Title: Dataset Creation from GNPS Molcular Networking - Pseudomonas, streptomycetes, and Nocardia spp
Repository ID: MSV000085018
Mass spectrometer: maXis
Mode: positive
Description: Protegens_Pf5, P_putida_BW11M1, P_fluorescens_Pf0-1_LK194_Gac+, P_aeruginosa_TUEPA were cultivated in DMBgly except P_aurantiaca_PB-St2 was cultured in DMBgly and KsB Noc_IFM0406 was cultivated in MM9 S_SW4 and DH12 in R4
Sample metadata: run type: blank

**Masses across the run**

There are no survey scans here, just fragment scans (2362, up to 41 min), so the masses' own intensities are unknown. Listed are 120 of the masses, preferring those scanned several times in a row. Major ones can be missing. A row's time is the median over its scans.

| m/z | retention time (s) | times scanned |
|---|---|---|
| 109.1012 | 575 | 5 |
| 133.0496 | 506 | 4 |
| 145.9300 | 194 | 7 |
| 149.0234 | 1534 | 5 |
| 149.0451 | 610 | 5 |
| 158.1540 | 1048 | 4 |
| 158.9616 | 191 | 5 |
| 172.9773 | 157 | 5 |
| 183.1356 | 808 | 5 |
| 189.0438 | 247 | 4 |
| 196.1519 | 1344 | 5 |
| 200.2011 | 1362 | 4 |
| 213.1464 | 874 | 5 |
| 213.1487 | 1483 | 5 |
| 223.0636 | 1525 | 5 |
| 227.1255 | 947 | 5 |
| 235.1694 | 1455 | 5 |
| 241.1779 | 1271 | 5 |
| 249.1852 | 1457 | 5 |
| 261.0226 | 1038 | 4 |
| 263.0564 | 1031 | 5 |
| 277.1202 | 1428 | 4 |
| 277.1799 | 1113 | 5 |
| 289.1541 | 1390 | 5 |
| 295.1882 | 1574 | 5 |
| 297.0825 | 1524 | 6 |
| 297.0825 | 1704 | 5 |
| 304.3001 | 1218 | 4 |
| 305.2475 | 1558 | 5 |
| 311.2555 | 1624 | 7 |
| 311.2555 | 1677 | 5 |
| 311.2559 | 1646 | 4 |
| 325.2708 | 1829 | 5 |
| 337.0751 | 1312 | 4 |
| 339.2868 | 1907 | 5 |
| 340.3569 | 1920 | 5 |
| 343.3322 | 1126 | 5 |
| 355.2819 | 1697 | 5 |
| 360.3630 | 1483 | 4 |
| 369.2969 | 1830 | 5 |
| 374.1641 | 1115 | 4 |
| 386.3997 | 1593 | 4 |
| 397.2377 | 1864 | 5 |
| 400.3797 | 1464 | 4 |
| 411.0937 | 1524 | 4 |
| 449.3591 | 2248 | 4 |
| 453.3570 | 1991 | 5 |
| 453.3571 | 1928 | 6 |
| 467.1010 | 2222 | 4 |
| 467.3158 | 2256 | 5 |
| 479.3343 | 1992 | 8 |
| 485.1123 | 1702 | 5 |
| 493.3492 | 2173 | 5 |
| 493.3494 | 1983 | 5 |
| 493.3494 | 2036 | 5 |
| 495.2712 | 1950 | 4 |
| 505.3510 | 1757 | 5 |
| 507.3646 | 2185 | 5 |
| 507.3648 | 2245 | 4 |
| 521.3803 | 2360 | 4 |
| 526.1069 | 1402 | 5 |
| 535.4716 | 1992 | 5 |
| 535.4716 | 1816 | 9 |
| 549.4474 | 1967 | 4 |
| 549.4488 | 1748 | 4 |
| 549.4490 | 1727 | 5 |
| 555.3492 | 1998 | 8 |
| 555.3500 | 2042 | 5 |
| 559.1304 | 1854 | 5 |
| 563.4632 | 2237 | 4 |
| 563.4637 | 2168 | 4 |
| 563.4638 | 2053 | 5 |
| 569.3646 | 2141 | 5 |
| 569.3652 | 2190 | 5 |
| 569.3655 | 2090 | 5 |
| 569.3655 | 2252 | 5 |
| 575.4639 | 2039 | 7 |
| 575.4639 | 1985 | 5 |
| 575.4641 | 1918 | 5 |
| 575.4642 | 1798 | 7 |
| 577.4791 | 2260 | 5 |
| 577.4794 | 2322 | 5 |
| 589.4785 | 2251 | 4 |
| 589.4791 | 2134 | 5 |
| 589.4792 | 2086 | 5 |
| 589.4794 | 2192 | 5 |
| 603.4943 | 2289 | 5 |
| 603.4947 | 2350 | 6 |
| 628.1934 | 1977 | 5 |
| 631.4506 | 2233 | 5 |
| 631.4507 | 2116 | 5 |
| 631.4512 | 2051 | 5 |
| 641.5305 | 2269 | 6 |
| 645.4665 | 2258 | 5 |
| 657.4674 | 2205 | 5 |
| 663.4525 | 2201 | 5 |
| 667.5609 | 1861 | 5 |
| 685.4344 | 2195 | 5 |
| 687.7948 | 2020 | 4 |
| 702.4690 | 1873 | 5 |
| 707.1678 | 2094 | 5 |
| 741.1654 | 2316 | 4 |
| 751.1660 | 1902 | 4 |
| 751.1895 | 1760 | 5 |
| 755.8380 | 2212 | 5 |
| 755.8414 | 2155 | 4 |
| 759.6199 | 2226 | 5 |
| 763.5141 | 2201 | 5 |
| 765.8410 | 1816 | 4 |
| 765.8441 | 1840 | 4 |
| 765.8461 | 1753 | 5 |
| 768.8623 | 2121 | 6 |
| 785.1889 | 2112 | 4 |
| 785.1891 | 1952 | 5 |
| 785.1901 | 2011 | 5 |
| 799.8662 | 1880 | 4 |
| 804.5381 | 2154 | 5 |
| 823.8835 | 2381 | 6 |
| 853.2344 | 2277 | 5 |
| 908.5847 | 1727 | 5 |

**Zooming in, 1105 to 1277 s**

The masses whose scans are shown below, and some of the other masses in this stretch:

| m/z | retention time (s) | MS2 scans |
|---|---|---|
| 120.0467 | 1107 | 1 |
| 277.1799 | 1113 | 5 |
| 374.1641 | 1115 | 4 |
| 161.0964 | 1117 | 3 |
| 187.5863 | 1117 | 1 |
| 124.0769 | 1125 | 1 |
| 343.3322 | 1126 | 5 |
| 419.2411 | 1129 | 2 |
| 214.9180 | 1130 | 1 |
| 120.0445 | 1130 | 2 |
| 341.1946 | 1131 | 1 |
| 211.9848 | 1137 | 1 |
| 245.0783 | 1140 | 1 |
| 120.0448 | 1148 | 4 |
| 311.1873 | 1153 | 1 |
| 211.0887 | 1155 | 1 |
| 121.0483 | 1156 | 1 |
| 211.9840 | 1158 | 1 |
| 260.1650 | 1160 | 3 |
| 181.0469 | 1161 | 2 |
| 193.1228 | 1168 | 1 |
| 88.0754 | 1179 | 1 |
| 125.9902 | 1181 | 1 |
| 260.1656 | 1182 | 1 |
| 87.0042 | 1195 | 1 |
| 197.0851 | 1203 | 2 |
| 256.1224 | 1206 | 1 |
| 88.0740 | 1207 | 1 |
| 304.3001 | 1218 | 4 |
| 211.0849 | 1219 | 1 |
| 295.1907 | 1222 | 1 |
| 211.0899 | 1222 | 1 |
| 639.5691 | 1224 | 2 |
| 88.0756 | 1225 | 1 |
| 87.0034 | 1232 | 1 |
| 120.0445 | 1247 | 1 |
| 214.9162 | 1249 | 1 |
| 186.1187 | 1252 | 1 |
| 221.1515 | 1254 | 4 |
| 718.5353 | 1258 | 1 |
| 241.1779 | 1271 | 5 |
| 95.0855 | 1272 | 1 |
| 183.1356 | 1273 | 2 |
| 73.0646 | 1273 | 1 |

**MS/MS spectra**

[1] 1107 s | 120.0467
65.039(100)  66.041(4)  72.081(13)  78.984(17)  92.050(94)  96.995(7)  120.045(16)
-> Likely formula C7H5NO ([M+H]+, ion C7H6NO+).
Fragment ions: 120.045 C7H6NO+ precursor | 92.050 C6H6N+ | 65.039 C5H5+
Ranked candidates for C7H5NO [M+H]+: 0.12 Benzoxazole, c1ccc2ocnc2c1 | 0.09 Anthranil, c1ccc2nocc2c1 | 0.04 2-Hydroxybenzonitrile, N#Cc1ccccc1O | 0.75 none of these

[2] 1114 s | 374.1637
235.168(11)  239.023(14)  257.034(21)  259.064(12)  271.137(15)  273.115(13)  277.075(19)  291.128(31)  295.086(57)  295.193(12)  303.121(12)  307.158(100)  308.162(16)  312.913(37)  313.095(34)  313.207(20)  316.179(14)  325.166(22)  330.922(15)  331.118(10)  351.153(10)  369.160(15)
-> Reads as iron adduct ion (FeC16H32NO5+).

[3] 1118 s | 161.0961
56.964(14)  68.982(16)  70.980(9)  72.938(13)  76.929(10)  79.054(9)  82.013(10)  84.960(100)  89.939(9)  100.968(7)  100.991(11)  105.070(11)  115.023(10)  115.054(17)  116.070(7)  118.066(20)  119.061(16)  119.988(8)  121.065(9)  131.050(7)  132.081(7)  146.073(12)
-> Tentative composition C11H13O+. This scan alone may not settle the call. Much of the strong signal is not assigned to this ion.

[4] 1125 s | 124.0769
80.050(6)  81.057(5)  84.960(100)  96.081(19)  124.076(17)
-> Ion formula C7H10NO+; adduct and structure open. Much of the strong signal is not assigned to this ion.

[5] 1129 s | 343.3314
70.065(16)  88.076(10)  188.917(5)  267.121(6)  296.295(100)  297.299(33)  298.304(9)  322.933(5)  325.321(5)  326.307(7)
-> Tentative composition C20H43N2O2+.
Fragment ions: 326.307 C20H40NO2+ | 325.321 C20H41N2O+ | 296.295 C19H38NO+ | 88.076 C4H10NO+ | 70.065 C4H8N+

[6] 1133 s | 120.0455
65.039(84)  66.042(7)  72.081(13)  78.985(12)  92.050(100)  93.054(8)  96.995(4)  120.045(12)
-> Ion formula C7H6NO+; adduct and structure open.
Fragment ions: 120.045 C7H6NO+ precursor | 92.050 C6H6N+ | 65.039 C5H5+

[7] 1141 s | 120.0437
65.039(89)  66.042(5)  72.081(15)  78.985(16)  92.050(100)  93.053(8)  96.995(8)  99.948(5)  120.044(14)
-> Ion formula C7H6NO+; adduct and structure open.
Fragment ions: 120.044 C7H6NO+ precursor | 92.050 C6H6N+ | 65.039 C5H5+

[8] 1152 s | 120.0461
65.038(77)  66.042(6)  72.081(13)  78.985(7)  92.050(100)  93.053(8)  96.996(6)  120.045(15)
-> Ion formula C7H6NO+; adduct and structure open.
Fragment ions: 120.045 C7H6NO+ precursor | 92.050 C6H6N+ | 65.038 C5H5+

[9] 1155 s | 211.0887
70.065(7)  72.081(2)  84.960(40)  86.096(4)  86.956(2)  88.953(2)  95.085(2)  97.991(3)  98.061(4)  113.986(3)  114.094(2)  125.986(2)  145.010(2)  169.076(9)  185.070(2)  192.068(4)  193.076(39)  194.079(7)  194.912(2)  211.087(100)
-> Likely formula C13H10N2O ([M+H]+, ion C13H11N2O+).

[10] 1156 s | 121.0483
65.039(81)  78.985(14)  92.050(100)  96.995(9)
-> Tentatively 2-Aminobenzoic acid, Nc1ccccc1C(=O)O (C7H7NO2, [M+H-H2O]+). What was isolated is the M+1 isotope of that ion.

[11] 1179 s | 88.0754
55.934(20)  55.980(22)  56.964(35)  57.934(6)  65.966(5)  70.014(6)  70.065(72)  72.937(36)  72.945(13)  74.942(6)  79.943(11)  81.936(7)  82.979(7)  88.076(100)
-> Likely formula C4H9NO ([M+H]+, ion C4H10NO+).

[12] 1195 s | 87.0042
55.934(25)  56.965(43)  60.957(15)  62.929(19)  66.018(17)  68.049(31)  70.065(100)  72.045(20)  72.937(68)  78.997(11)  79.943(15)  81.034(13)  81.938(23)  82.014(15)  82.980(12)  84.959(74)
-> Likely inorganic or metal-containing ion.

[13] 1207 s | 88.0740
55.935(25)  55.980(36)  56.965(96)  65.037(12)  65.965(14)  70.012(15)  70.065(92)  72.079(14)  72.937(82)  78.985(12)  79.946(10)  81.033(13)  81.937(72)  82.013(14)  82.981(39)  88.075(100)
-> Likely formula C4H9NO ([M+H]+, ion C4H10NO+). Much of the strong signal is not assigned to this ion.

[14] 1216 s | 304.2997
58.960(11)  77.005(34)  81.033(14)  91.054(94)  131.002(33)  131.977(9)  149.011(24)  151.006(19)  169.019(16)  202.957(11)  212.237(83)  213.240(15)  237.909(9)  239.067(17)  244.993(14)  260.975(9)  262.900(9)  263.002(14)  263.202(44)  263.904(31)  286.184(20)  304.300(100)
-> Tentatively Benzododecinium, CCCCCCCCCCCC[N+](C)(C)Cc1ccccc1 or a related isomer (C21H38N, [M]+). Much of the strong signal is not assigned to this ion.

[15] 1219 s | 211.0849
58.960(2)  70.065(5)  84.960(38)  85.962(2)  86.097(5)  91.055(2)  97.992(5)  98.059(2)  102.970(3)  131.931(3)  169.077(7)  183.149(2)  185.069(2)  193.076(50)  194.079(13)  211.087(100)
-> Likely formula C13H10N2O ([M+H]+, ion C13H11N2O+).

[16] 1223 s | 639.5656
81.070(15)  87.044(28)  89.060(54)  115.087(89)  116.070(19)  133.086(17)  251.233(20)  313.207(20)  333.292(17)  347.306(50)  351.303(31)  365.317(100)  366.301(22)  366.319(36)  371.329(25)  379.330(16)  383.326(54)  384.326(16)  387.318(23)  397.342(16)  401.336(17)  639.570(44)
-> Likely formula C38H74N2O5 ([M+H]+, ion C38H75N2O5+).
Fragment ions: 639.570 C38H75N2O5+ precursor | 401.336 C22H45N2O4+ | 397.342 C23H45N2O3+ | 387.318 C21H43N2O4+ | 383.326 C22H43N2O3+ | 379.330 C23H43N2O2+ | 371.329 C21H43N2O3+ | 366.301 C22H40NO3+ | 365.317 C22H41N2O2+ | 347.306 C22H39N2O+ | 333.292 C21H37N2O+ | 116.070 C5H10NO2+ | 115.087 C5H11N2O+ | 87.044 C4H7O2+ | 81.070 C6H9+
Ranked candidates for C38H74N2O5 [M+H]+: 0.18 CCCCCCCCCCCCCCCC(=O)OC(CCCCCCCCCCCCCC)CC(=O)NC(CCCN)C(=O)O | 0.03 CC(C)CCCCCCCCCCCCC(=O)OC(CCCCCCCCCCCC(C)C)CC(=O)NC(CCCN)C(=O)O (in silico) | 0.79 none of these

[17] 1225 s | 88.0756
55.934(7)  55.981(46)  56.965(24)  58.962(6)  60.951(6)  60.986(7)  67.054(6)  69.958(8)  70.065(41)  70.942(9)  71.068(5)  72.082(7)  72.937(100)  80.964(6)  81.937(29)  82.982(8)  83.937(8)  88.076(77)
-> Likely formula C4H9NO ([M+H]+, ion C4H10NO+). Much of the strong signal is not assigned to this ion.

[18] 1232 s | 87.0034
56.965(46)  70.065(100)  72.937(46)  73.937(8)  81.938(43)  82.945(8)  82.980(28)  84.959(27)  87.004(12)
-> Likely inorganic or metal-containing ion.

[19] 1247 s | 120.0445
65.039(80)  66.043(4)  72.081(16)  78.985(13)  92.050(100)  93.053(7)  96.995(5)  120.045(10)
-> Tentatively 2-Aminobenzoic acid, Nc1ccccc1C(=O)O (C7H7NO2, [M+H-H2O]+). This scan alone may not settle the call.
Fragment ions: 92.050 C6H6N+ | 65.039 C5H5+
Ranked candidates for C7H7NO2 [M+H-H2O]+: 0.56 2-Aminobenzoic acid, Nc1ccccc1C(=O)O | 0.44 none of these

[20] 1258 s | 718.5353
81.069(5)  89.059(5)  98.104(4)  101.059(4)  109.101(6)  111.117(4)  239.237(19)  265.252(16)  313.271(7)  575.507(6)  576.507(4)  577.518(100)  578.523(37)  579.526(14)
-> Likely formula C39H76NO8P ([M+H]+, ion C39H77NO8P+). Class: Glycerophospholipids.
Fragment ions: 577.518 C37H69O4+ | 576.507 C33H71NO4P+ | 575.507 C37H67O4+ | 313.271 C19H37O3+ | 265.252 C18H33O+ | 239.237 C16H31O+ | 111.117 C8H15+ | 109.101 C8H13+ | 101.059 C5H9O2+ | 81.069 C6H9+

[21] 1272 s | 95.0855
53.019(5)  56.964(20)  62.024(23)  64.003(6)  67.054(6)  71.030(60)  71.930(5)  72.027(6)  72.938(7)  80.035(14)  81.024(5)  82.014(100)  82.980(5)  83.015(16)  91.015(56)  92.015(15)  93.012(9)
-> Tentative composition C7H11+. This spectrum alone may not be enough to confirm it. Much of the strong signal is not assigned to this ion.

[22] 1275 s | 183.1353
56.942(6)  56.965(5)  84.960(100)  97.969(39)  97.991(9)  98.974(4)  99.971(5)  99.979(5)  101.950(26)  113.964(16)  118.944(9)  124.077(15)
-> Likely inorganic or metal-containing ion.

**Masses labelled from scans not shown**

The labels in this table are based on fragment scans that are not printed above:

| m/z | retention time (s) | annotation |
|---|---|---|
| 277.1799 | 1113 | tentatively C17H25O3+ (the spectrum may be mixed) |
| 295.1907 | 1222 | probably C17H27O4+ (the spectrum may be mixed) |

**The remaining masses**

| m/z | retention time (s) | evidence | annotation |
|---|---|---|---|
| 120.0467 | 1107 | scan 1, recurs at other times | probably C7H5NO [M+H]+ (perhaps background, or a peak's tail) |
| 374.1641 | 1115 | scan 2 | probably an iron adduct ion |
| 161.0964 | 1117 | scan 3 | tentatively C11H13O+ (the spectrum may be mixed) |
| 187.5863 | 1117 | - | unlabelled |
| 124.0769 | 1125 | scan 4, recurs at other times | probably C7H10NO+ (the spectrum may be mixed) (perhaps background, or a peak's tail) |
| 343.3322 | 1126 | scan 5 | tentatively C20H43N2O2+ |
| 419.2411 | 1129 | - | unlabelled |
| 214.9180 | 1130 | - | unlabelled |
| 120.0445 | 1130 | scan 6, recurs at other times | C7H6NO+ (perhaps background, or a peak's tail) |
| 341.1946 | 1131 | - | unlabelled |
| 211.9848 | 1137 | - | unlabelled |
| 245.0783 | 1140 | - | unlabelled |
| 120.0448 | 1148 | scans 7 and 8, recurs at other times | C7H6NO+ (perhaps background, or a peak's tail) |
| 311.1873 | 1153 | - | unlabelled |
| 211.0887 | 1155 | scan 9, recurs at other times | probably C13H10N2O [M+H]+ (perhaps background, or a peak's tail) |
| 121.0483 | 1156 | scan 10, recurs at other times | perhaps an isotope peak of C7H6NO+ (perhaps background, or a peak's tail) |
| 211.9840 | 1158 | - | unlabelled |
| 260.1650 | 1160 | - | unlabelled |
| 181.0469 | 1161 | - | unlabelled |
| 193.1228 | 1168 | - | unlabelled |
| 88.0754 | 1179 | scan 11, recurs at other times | probably C4H9NO [M+H]+ (perhaps background, or a peak's tail) |
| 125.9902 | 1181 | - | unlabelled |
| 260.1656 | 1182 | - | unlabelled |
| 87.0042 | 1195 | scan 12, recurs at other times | probably an inorganic or metal-containing ion (perhaps background, or a peak's tail) |
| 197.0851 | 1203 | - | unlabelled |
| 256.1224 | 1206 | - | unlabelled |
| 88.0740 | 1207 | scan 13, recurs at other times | probably C4H9NO [M+H]+ (the spectrum may be mixed) (perhaps background, or a peak's tail) |
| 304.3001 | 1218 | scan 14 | tentatively Benzododecinium or an isomer, C21H38N [M]+ (the spectrum may be mixed), usually a lab contaminant |
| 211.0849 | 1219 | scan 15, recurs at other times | probably C13H10N2O [M+H]+ (perhaps background, or a peak's tail) |
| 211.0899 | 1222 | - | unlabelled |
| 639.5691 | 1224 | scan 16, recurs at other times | probably C38H74N2O5 [M+H]+ (perhaps background, or a peak's tail) |
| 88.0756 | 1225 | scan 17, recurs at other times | probably C4H9NO [M+H]+ (the spectrum may be mixed) (perhaps background, or a peak's tail) |
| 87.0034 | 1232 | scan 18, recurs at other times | probably an inorganic or metal-containing ion (perhaps background, or a peak's tail) |
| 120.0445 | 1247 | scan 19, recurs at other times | tentatively 2-Aminobenzoic acid, C7H7NO2 [M+H-H2O]+ (perhaps background, or a peak's tail) |
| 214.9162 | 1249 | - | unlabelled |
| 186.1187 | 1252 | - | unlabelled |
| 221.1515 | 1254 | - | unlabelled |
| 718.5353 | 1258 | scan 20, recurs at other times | probably C39H76NO8P [M+H]+ (perhaps background, or a peak's tail) |
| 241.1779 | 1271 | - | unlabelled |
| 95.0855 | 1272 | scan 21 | tentatively C7H11+ (the spectrum may be mixed) |
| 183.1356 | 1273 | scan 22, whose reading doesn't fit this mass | unlabelled |
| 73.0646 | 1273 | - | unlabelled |